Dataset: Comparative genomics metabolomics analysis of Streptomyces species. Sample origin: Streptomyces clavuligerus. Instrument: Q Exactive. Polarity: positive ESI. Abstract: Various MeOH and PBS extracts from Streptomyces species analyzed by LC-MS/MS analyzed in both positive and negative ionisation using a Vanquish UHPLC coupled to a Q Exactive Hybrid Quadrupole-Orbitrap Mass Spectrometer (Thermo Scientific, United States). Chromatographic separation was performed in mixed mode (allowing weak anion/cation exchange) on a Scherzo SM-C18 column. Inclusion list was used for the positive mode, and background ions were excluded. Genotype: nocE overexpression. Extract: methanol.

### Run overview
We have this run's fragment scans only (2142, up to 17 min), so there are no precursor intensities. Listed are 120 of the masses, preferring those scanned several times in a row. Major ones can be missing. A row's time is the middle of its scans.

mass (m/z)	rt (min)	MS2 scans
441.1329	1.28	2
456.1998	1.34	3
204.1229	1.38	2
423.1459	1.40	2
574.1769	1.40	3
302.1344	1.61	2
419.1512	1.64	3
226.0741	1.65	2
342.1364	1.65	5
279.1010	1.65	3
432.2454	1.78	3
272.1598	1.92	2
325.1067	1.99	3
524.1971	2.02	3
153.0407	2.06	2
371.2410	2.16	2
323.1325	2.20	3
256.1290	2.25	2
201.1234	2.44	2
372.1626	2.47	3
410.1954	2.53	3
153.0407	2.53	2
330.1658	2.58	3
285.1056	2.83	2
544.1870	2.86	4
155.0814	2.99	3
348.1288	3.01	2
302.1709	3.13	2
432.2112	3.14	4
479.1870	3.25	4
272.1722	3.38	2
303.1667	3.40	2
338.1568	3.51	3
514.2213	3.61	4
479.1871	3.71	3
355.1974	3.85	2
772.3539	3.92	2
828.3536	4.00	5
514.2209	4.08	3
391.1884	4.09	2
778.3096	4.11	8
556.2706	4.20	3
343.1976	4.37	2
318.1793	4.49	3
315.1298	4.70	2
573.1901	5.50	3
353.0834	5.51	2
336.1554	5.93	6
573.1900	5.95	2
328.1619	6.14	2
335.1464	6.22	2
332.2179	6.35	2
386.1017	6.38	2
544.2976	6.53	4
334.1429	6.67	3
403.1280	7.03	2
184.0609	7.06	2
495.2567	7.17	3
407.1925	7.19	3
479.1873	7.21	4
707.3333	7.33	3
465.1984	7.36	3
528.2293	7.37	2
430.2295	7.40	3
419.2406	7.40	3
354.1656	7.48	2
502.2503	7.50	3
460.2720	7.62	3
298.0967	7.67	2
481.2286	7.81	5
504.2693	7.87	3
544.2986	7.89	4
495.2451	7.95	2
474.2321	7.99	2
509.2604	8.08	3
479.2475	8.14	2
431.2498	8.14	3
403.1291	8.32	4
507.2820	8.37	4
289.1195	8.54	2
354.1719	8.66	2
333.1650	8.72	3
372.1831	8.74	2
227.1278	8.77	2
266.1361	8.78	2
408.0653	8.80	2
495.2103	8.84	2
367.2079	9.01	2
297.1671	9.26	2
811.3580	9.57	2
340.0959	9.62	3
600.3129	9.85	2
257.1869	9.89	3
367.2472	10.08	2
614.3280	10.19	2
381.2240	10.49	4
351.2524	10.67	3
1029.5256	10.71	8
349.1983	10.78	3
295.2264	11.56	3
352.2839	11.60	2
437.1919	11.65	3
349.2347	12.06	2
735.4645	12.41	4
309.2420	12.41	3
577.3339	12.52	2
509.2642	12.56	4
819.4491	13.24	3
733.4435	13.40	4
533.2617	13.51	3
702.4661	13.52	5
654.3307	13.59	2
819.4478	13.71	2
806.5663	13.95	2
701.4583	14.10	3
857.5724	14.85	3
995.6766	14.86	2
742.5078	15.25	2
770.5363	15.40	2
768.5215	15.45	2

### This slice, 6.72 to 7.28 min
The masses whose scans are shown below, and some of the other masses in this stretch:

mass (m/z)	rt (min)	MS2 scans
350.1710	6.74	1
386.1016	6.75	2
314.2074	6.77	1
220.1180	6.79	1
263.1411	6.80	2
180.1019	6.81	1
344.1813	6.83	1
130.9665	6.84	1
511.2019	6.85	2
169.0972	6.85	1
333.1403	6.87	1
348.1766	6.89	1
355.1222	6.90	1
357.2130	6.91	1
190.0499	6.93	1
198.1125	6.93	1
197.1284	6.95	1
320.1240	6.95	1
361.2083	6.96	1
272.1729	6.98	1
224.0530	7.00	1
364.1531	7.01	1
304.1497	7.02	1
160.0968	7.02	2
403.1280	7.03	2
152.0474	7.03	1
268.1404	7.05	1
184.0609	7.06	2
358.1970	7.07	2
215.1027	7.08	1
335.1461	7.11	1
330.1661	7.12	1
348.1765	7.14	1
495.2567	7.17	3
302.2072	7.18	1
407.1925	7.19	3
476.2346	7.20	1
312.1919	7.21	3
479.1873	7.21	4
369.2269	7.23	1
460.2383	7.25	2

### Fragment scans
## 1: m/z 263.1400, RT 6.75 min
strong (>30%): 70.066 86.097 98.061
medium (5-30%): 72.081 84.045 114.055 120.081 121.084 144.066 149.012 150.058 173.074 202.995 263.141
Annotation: By mass alone: 144.066 C6H10NO3+, 120.081 C8H10N+, 114.055 C5H8NO2+, 98.061 C5H8NO+, 86.097 C5H12N+, 84.045 C4H6NO+, 72.081 C4H10N+. No confident formula. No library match.

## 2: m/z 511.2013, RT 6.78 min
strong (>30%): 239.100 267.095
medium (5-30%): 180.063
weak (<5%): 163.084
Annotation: Tentative composition C20H32N4NaO10+. (p = 0.56).
Assigned peaks:
- 267.095 C10H16N2NaO5+
- 239.100 C9H16N2NaO4+
- 180.063 C7H11NNaO3+

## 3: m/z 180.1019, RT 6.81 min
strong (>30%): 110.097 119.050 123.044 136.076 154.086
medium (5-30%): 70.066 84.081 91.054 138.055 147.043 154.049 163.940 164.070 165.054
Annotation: The ion is C10H14NO2+. (p = 1.00).
Assigned peaks:
- 154.086 C8H12NO2+ (C2H2 lost)
- 138.055 C7H8NO2+ (C3H6 lost)
- 136.076 C8H10NO+ (C2H4O lost)
- 123.044 C7H7O2+ (C3H7N lost)
- 119.050 C8H7O+ (C2H7NO lost)
- 110.097 C7H12N+ (C3H2O2 lost)
- 91.054 C7H7+ (C3H7NO2 lost)
- 84.081 C5H10N+ (C5H4O2 lost)
- 70.066 C4H8N+

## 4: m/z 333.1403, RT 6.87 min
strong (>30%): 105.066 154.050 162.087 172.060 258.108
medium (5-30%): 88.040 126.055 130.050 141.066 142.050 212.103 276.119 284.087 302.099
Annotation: Ion C12H21N4O7+, likely [M+H]+ of C12H20N4O7; structure open. (p = 0.94).
Assigned peaks:
- 302.099 C11H16N3O7+ (CH5N lost)
- 284.087 C11H14N3O6+
- 276.119 C10H18N3O6+ (C2H3NO lost)
- 258.108 C10H16N3O5+ (C2H5NO2 lost)
- 212.103 C9H14N3O3+
- 172.060 C7H10NO4+
- 162.087 C5H12N3O3+
- 154.050 C7H8NO3+
- 142.050 C6H8NO3+
- 141.066 C6H9N2O2+
- 130.050 C5H8NO3+
- 126.055 C6H8NO2+
- 105.066 C3H9N2O2+
- 88.040 C3H6NO2+

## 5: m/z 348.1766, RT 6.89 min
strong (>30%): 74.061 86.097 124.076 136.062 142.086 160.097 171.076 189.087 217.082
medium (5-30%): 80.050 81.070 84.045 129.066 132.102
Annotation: Tentative composition C14H26N3O7+. (p = 0.57).
Assigned peaks:
- 217.082 C8H13N2O5+
- 189.087 C7H13N2O4+
- 171.076 C7H11N2O3+
- 160.097 C7H14NO3+
- 142.086 C7H12NO2+
- 132.102 C6H14NO2+
- 129.066 C5H9N2O2+
- 124.076 C7H10NO+
- 86.097 C5H12N+
- 84.045 C4H6NO+
- 81.070 C6H9+
- 80.050 C5H6N+
- 74.061 C3H8NO+
Structure candidates for C14H25N3O7 [M+H]+, most likely first:
- Thr-Asp-Ile, CCC(C)C(NC(=O)C(CC(=O)O)NC(=O)C(N)C(C)O)C(=O)O, p=0.15
- Ser-Glu-Leu, CC(C)CC(NC(=O)C(CCC(=O)O)NC(=O)C(N)CO)C(=O)O, p=0.06
- Leu-Asp-Thr, CC(C)CC(N)C(=O)NC(CC(=O)O)C(=O)NC(C(=O)O)C(C)O, p=0.05
- Ser-Glu-Ile, CCC(C)C(NC(=O)C(CCC(=O)O)NC(=O)C(N)CO)C(=O)O, p=0.05
- Thr-Asp-Leu, CC(C)CC(NC(=O)C(CC(=O)O)NC(=O)C(N)C(C)O)C(=O)O, p=0.04
- other, p=0.65

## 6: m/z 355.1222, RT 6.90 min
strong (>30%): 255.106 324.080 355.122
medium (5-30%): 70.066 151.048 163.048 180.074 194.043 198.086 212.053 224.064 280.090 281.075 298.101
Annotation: Elutes with scan 4, and the two masses fit one molecule, C12H20N4O7, as [M+H]+ there and [M+Na]+ here. So this ion is probably C12H20N4NaO7+.
Assigned peaks:
- 355.122 precursor
- 324.080 C11H15N3NaO7+ (CH5N lost)
- 298.101 C10H17N3NaO6+ (C2H3NO lost)
- 281.075 C10H14N2NaO6+ (C2H6N2O lost)
- 280.090 C10H15N3NaO5+ (C2H5NO2 lost)
- 255.106 C8H16N4NaO4+
- 224.064 C7H11N3NaO4+
- 212.053 C7H11NNaO5+
- 198.086 C6H13N3NaO3+
- 194.043 C7H9NNaO4+
- 180.074 C6H11N3NaO2+
- 163.048 C6H8N2NaO2+
- 151.048 C5H8N2NaO2+
- 70.066 C4H8N+

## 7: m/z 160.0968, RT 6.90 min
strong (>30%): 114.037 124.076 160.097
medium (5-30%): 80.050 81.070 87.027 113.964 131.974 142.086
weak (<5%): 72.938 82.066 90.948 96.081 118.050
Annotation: Ion C7H14NO3+, likely [M+H]+ of C7H13NO3; structure open. (p = 0.85).
Assigned peaks:
- 160.097 precursor
- 142.086 C7H12NO2+ (H2O lost)
- 124.076 C7H10NO+ (2 H2O lost)
- 118.050 C4H8NO3+ (C3H6 lost)
- 96.081 C6H10N+ (CH2O2 + H2O lost)
- 82.066 C5H8N+ (C2H6O3 lost)
- 81.070 C6H9+ (CH5NO3 lost)
- 80.050 C5H6N+

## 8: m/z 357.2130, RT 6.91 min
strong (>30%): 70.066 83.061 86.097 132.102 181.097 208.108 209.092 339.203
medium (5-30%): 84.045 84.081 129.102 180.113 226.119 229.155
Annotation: Ion C16H29N4O5+, likely [M+H]+ of C16H28N4O5; structure open. (p = 0.97).
Assigned peaks:
- 339.203 C16H27N4O4+ (H2O lost)
- 229.155 C11H21N2O3+
- 226.119 C10H16N3O3+
- 209.092 C10H13N2O3+
- 208.108 C10H14N3O2+
- 181.097 C9H13N2O2+
- 180.113 C9H14N3O+
- 132.102 C6H14NO2+
- 129.102 C6H13N2O+
- 86.097 C5H12N+
- 84.081 C5H10N+
- 84.045 C4H6NO+
- 83.061 C4H7N2+
- 70.066 C4H8N+
Structure candidates for C16H28N4O5 [M+H]+, most likely first:
- Gln-Pro-Ile, CCC(C)C(NC(=O)C1CCCN1C(=O)C(N)CCC(N)=O)C(=O)O, p=0.11
- Gln-Ile-Pro, CCC(C)C(NC(=O)C(N)CCC(N)=O)C(=O)N1CCCC1C(=O)O, p=0.06
- other, p=0.83

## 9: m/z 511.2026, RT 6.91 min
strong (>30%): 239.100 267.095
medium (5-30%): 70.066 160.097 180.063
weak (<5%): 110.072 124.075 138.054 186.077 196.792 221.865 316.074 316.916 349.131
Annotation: Tentative composition C20H32N4NaO10+. (p = 0.56).
Assigned peaks:
- 180.063 C7H11NNaO3+
- 160.097 C7H14NO3+
- 124.075 C7H10NO+
- 70.066 C4H8N+

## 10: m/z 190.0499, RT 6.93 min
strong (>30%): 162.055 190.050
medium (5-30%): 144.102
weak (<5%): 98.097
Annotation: Ion C10H8NO3+, likely [M+H]+ of C10H7NO3; structure open. (p = 0.99). Class: Quinolines and derivatives.
Assigned peaks:
- 190.050 precursor
- 162.055 C9H8NO2+ (CO lost)

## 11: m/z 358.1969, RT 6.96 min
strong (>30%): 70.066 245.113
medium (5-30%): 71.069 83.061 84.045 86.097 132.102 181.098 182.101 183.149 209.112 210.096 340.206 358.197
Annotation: Tentatively Ile-Pro-Glu, CCC(C)C(N)C(=O)N1CCCC1C(=O)NC(CCC(=O)O)C(=O)O or a related isomer (C16H27N3O6, [M+H]+). (p = 0.52).
Assigned peaks:
- 358.197 precursor
- 245.113 C10H17N2O5+
- 183.149 C10H19N2O+
- 181.098 C9H13N2O2+
- 132.102 C6H14NO2+
- 86.097 C5H12N+
- 84.045 C4H6NO+
- 83.061 C4H7N2+
- 70.066 C4H8N+
Structure candidates for C16H27N3O6 [M+H]+, most likely first:
- Ile-Pro-Glu, CCC(C)C(N)C(=O)N1CCCC1C(=O)NC(CCC(=O)O)C(=O)O, p=0.12
- Leu-Pro-Glu, CC(C)CC(N)C(=O)N1CCCC1C(=O)NC(CCC(=O)O)C(=O)O, p=0.10
- other, p=0.78

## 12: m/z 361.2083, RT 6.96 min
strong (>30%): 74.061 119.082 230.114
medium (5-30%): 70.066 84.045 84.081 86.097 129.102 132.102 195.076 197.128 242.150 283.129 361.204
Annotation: Ion C15H29N4O6+, likely [M+H]+ of C15H28N4O6; structure open. (p = 0.98).
Assigned peaks:
- 283.129 C13H19N2O5+
- 242.150 C11H20N3O3+
- 230.114 C9H16N3O4+
- 197.128 C10H17N2O2+
- 195.076 C9H11N2O3+
- 132.102 C6H14NO2+
- 129.102 C6H13N2O+
- 119.082 C4H11N2O2+
- 86.097 C5H12N+
- 84.081 C5H10N+
- 84.045 C4H6NO+
- 74.061 C3H8NO+
- 70.066 C4H8N+
Structure candidates for C15H28N4O6 [M+H]+, most likely first:
- Thr-Gln-Leu, CC(C)CC(NC(=O)C(CCC(N)=O)NC(=O)C(N)C(C)O)C(=O)O, p=0.17
- Thr-Gln-Ile, CCC(C)C(NC(=O)C(CCC(N)=O)NC(=O)C(N)C(C)O)C(=O)O, p=0.09
- other, p=0.74

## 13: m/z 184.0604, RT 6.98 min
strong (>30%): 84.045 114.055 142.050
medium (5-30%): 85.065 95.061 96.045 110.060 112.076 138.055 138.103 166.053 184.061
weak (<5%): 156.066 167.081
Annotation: [M+H-H2O]+ of C8H11NO5; best candidate, uncertain: 1-(2-carboxyethyl)-5-oxopyrrolidine-2-carboxylic acid, O=C(O)CCN1C(=O)CCC1C(=O)O. (p = 0.53).
Assigned peaks:
- 184.061 precursor
- 156.066 C7H10NO3+ (CO lost)
- 142.050 C6H8NO3+ (C2H2O lost)
- 138.055 C7H8NO2+ (CH2O2 lost)
- 114.055 C5H8NO2+ (C3H2O2 lost)
- 112.076 C6H10NO+ (C2O3 lost)
- 110.060 C6H8NO+ (C2H2O3 lost)
- 96.045 C5H6NO+ (C3H4O3 lost)
- 85.065 C5H9O+ (C3HNO3 lost)
- 84.045 C4H6NO+
Structure candidates, most likely first:
- 1-(2-carboxyethyl)-5-oxopyrrolidine-2-carboxylic acid, O=C(O)CCN1C(=O)CCC1C(=O)O as [M+H-H2O]+, p=0.53
- 2-(1-carboxyethylamino)pentanedioic acid, CC(NC(CCC(=O)O)C(=O)O)C(=O)O as [M+H-2H2O]+, p=0.04
- other, p=0.43

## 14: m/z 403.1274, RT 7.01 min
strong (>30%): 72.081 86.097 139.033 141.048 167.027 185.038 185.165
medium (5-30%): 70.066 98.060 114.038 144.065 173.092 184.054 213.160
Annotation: By mass alone: 173.092 C7H13N2O3+, 144.065 C6H10NO3+, 98.060 C5H8NO+, 86.097 C5H12N+, 72.081 C4H10N+, 70.066 C4H8N+. Ranked ion formulas (unconfirmed): C15H23N4O7S+, score 0.11. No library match.

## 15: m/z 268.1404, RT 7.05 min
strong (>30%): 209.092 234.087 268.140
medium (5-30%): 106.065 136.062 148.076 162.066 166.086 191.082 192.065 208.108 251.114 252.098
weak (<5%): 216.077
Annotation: Formula only (level 4): C11H17N5O3, [M+H]+.
Assigned peaks:
- 268.140 precursor
- 251.114 C11H15N4O3+ (NH3 lost)
- 209.092 C10H13N2O3+ (CH5N3 lost)
- 208.108 C10H14N3O2+ (CH4N2O lost)
- 191.082 C10H11N2O2+ (CH7N3O lost)
- 166.086 C9H12NO2+
- 162.066 C8H8N3O+
- 148.076 C9H10NO+
- 136.062 C5H6N5+
- 106.065 C7H8N+

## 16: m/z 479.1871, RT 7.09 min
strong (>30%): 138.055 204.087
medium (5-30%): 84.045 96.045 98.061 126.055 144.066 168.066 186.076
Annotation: Likely (NAG)(NAM)-None, CC(=O)NC1C(OC2C(CO)OC(O)C(NC(C)=O)C2OC(C)C(=O)O)OC(CO)C(O)C1O or a close isomer (C19H32N2O13, [M+H-H2O]+). (p = 0.82).
Assigned peaks:
- 204.087 C8H14NO5+
- 186.076 C8H12NO4+
- 168.066 C8H10NO3+
- 144.066 C6H10NO3+
- 138.055 C7H8NO2+
- 126.055 C6H8NO2+
- 98.061 C5H8NO+
- 96.045 C5H6NO+
- 84.045 C4H6NO+
Structure candidates, most likely first:
- (NAG)(NAM)-None, CC(=O)NC1C(OC2C(CO)OC(O)C(NC(C)=O)C2OC(C)C(=O)O)OC(CO)C(O)C1O as [M+H-H2O]+, p=0.24
- (NAG)(anNAM)-None, CC(=O)NC1C(OC2C3COC(O3)C(NC(C)=O)C2OC(C)C(=O)O)OC(CO)C(O)C1O as [M+H]+, p=0.07
- beta-MurNAc-(1->4)-GlcpNAc, CC(=O)NC1C(O)OC(CO)C(OC2OC(CO)C(O)C(OC(C)C(=O)O)C2NC(C)=O)C1O as [M+H-H2O]+, p=0.07
- CC(=O)NC1C(OC(=O)C(C)OC2C(O)C(CO)OC(O)C2NC(C)=O)OC(CO)C(O)C1O as [M+H-H2O]+, p=0.03
- other, p=0.59

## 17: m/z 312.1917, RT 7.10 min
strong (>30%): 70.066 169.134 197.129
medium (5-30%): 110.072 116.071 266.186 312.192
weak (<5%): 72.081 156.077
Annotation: Tentatively Pro-Val-Pro, CC(C)C(NC(=O)C1CCCN1)C(=O)N1CCCC1C(=O)O or a related isomer (C15H25N3O4, [M+H]+). (p = 0.62).
Assigned peaks:
- 312.192 precursor
- 266.186 C14H24N3O2+ (CH2O2 lost)
- 197.129 C10H17N2O2+
- 169.134 C9H17N2O+
- 116.071 C5H10NO2+
- 110.072 C5H8N3+
- 72.081 C4H10N+
- 70.066 C4H8N+

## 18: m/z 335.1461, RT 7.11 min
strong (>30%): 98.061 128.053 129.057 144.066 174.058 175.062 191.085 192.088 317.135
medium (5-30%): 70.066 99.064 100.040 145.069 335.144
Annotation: By mass alone: 144.066 C6H10NO3+, 100.040 C4H6NO2+, 98.061 C5H8NO+, 70.066 C4H8N+. Ranked ion formulas (unconfirmed): C14H27N2O3S2+, score 0.47. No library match.

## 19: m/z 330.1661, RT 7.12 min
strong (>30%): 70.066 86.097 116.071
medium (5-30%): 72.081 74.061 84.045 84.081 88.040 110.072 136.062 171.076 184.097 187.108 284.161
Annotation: Tentative composition C14H24N3O6+. Another ion of the same compound would help confirm this. (p = 0.73).
Assigned peaks:
- 284.161 C13H22N3O4+ (CH2O2 lost)
- 187.108 C8H15N2O3+
- 184.097 C9H14NO3+
- 171.076 C7H11N2O3+
- 116.071 C5H10NO2+
- 110.072 C5H8N3+
- 88.040 C3H6NO2+
- 86.097 C5H12N+
- 84.081 C5H10N+
- 84.045 C4H6NO+
- 74.061 C3H8NO+
- 72.081 C4H10N+
- 70.066 C4H8N+

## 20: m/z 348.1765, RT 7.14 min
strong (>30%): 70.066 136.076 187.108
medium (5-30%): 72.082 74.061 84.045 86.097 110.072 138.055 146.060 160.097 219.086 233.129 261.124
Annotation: Tentative composition C14H26N3O7+. (p = 0.77).
Assigned peaks:
- 233.129 C13H17N2O2+
- 219.086 C9H15O6+
- 187.108 C8H15N2O3+
- 160.097 C7H14NO3+
- 146.060 C9H8NO+
- 138.055 C7H8NO2+
- 136.076 C8H10NO+
- 110.072 C5H8N3+
- 86.097 C5H12N+
- 84.045 C4H6NO+
- 74.061 C3H8NO+
- 72.082 C4H10N+
- 70.066 C4H8N+

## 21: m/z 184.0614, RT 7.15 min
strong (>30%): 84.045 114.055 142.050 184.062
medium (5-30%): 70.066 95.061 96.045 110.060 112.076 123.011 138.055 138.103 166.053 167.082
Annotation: By mass alone: 142.050 C6H8NO3+, 138.055 C7H8NO2+, 114.055 C5H8NO2+, 112.076 C6H10NO+, 110.060 C6H8NO+, 96.045 C5H6NO+, 84.045 C4H6NO+, 70.066 C4H8N+. No confident formula. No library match.

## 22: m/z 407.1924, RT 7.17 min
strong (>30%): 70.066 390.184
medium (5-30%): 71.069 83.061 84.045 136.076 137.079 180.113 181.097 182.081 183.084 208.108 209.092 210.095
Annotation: Tentatively Gln-Pro-Tyr, NC(=O)CCC(N)C(=O)N1CCCC1C(=O)NC(Cc1ccc(O)cc1)C(=O)O or a related isomer (C19H26N4O6, [M+H]+). (p = 0.51).
Assigned peaks:
- 209.092 C10H13N2O3+
- 208.108 C10H14N3O2+
- 182.081 C9H12NO3+
- 181.097 C9H13N2O2+
- 180.113 C9H14N3O+
- 136.076 C8H10NO+
- 84.045 C4H6NO+
- 83.061 C4H7N2+
- 70.066 C4H8N+
Structure candidates for C19H26N4O6 [M+H]+, most likely first:
- Gln-Pro-Tyr, NC(=O)CCC(N)C(=O)N1CCCC1C(=O)NC(Cc1ccc(O)cc1)C(=O)O, p=0.20
- other, p=0.80

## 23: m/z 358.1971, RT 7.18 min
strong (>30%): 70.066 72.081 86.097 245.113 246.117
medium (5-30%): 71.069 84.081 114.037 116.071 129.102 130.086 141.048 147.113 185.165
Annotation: Tentatively Ile-Pro-Glu, CCC(C)C(N)C(=O)N1CCCC1C(=O)NC(CCC(=O)O)C(=O)O or a related isomer (C16H27N3O6, [M+H]+). (p = 0.50).
Assigned peaks:
- 245.113 C10H17N2O5+
- 185.165 C10H21N2O+
- 147.113 C6H15N2O2+
- 130.086 C6H12NO2+
- 129.102 C6H13N2O+
- 116.071 C5H10NO2+
- 86.097 C5H12N+
- 84.081 C5H10N+
- 72.081 C4H10N+
- 70.066 C4H8N+
Structure candidates for C16H27N3O6 [M+H]+, most likely first:
- Ile-Pro-Glu, CCC(C)C(N)C(=O)N1CCCC1C(=O)NC(CCC(=O)O)C(=O)O, p=0.08
- Leu-Pro-Glu, CC(C)CC(N)C(=O)N1CCCC1C(=O)NC(CCC(=O)O)C(=O)O, p=0.04
- other, p=0.88

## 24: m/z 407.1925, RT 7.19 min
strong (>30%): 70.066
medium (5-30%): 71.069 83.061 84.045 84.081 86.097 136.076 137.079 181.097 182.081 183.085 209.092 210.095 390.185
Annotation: Tentatively Gln-Pro-Tyr, NC(=O)CCC(N)C(=O)N1CCCC1C(=O)NC(Cc1ccc(O)cc1)C(=O)O or a related isomer (C19H26N4O6, [M+H]+). (p = 0.51).
Assigned peaks:
- 209.092 C10H13N2O3+
- 182.081 C9H12NO3+
- 181.097 C9H13N2O2+
- 136.076 C8H10NO+
- 86.097 C5H12N+
- 84.081 C5H10N+
- 84.045 C4H6NO+
- 83.061 C4H7N2+
- 70.066 C4H8N+
Structure candidates for C19H26N4O6 [M+H]+, most likely first:
- Gln-Pro-Tyr, NC(=O)CCC(N)C(=O)N1CCCC1C(=O)NC(Cc1ccc(O)cc1)C(=O)O, p=0.20
- other, p=0.80

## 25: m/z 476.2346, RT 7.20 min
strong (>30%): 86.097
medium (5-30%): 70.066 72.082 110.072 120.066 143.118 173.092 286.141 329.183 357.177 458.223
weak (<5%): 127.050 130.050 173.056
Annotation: Ion C19H34N5O9+, likely [M+H]+ of C19H33N5O9; structure open. This scan alone may not settle the call. (p = 0.82).
Assigned peaks:
- 357.177 C15H25N4O6+
- 329.183 C14H25N4O5+
- 286.141 C12H20N3O5+
- 173.092 C7H13N2O3+
- 143.118 C7H15N2O+
- 130.050 C5H8NO3+
- 127.050 C5H7N2O2+
- 120.066 C4H10NO3+
- 110.072 C5H8N3+
- 86.097 C5H12N+
- 72.082 C4H10N+
- 70.066 C4H8N+

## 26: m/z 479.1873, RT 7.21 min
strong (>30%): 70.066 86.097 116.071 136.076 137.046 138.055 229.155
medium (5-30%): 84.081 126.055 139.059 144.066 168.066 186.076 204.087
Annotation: Tentative composition C19H31N2O12+. (p = 0.81).
Assigned peaks:
- 229.155 C11H21N2O3+
- 204.087 C8H14NO5+
- 186.076 C8H12NO4+
- 168.066 C8H10NO3+
- 144.066 C6H10NO3+
- 138.055 C7H8NO2+
- 136.076 C8H10NO+
- 126.055 C6H8NO2+
- 116.071 C5H10NO2+
- 86.097 C5H12N+
- 84.081 C5H10N+
- 70.066 C4H8N+

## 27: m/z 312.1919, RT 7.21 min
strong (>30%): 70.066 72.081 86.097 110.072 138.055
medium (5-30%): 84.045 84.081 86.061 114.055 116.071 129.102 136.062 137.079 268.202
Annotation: Ion C15H26N3O4+, likely [M+H]+ of C15H25N3O4; structure open. This scan alone may not settle the call. (p = 0.81).
Assigned peaks:
- 268.202 C14H26N3O2+ (CO2 lost)
- 138.055 C7H8NO2+
- 129.102 C6H13N2O+
- 116.071 C5H10NO2+
- 114.055 C5H8NO2+
- 110.072 C5H8N3+
- 86.097 C5H12N+
- 86.061 C4H8NO+
- 84.081 C5H10N+
- 84.045 C4H6NO+
- 72.081 C4H10N+
- 70.066 C4H8N+

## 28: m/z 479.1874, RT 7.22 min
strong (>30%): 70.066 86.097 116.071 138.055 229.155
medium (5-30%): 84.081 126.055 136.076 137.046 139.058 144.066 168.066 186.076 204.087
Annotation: Tentative composition C19H31N2O12+. (p = 0.81).
Assigned peaks:
- 229.155 C11H21N2O3+
- 204.087 C8H14NO5+
- 186.076 C8H12NO4+
- 168.066 C8H10NO3+
- 144.066 C6H10NO3+
- 138.055 C7H8NO2+
- 136.076 C8H10NO+
- 126.055 C6H8NO2+
- 116.071 C5H10NO2+
- 86.097 C5H12N+
- 84.081 C5H10N+
- 70.066 C4H8N+

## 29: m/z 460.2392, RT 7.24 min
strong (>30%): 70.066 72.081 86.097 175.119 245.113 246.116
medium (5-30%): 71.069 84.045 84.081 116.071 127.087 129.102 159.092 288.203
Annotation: Tentative composition C19H34N5O8+. This scan alone may not settle the call. (p = 0.73).
Assigned peaks:
- 288.203 C12H26N5O3+
- 246.116 C17H14N2+•
- 245.113 C10H17N2O5+
- 175.119 C6H15N4O2+
- 159.092 C10H11N2+
- 129.102 C6H13N2O+
- 127.087 C6H11N2O+
- 116.071 C5H10NO2+
- 86.097 C5H12N+
- 84.081 C5H10N+
- 84.045 C4H6NO+
- 72.081 C4H10N+
- 70.066 C4H8N+

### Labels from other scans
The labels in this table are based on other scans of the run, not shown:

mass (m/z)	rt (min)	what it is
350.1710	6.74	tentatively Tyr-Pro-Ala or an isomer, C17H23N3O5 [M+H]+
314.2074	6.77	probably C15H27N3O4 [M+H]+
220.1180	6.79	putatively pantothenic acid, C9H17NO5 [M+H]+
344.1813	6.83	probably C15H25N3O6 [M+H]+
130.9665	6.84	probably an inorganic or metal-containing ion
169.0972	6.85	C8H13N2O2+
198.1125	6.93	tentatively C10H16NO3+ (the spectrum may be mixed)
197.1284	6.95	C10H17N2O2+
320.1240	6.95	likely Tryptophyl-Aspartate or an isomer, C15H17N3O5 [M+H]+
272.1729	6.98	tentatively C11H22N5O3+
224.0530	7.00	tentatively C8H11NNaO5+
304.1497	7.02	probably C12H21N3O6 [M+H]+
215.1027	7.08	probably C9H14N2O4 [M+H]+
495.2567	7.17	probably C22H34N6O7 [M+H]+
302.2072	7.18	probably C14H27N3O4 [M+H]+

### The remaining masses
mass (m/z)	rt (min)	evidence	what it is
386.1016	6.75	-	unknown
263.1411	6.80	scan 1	unknown
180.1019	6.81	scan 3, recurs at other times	C10H14NO2+ (perhaps background, or a peak's tail)
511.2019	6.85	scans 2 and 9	tentatively C20H32N4NaO10+
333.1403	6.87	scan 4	probably C12H20N4O7 [M+H]+
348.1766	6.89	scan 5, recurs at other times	tentatively C14H26N3O7+ (perhaps background, or a peak's tail)
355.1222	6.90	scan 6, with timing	probably [M+Na]+ of the molecule that gives 333.1403 (C12H20N4O7)
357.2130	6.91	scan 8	probably C16H28N4O5 [M+H]+
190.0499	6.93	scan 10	probably C10H7NO3 [M+H]+
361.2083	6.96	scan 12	probably C15H28N4O6 [M+H]+
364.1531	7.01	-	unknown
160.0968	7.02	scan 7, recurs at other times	probably C7H13NO3 [M+H]+ (perhaps background, or a peak's tail)
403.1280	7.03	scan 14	unknown
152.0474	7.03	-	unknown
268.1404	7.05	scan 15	probably C11H17N5O3 [M+H]+
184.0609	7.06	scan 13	tentatively 1-(2-carboxyethyl)-5-oxopyrrolidine-2-carboxylic acid, C8H11NO5 [M+H-H2O]+
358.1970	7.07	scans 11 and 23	tentatively Ile-Pro-Glu or an isomer, C16H27N3O6 [M+H]+
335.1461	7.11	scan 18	unknown
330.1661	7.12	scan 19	tentatively C14H24N3O6+
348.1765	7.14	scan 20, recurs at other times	tentatively C14H26N3O7+ (perhaps background, or a peak's tail)
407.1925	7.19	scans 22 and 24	tentatively Gln-Pro-Tyr or an isomer, C19H26N4O6 [M+H]+
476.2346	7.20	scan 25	probably C19H33N5O9 [M+H]+
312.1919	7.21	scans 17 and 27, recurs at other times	tentatively Pro-Val-Pro or an isomer, C15H25N3O4 [M+H]+ (perhaps background, or a peak's tail)
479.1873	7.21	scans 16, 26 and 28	likely (NAG)(NAM)-None or an isomer, C19H32N2O13 [M+H-H2O]+
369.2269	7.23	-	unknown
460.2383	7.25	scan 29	tentatively C19H34N5O8+

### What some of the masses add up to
- At 6.87 min, 2 masses probably come from one molecule, C12H20N4O7: 333.1403 [M+H]+ and 355.1222 [M+Na]+.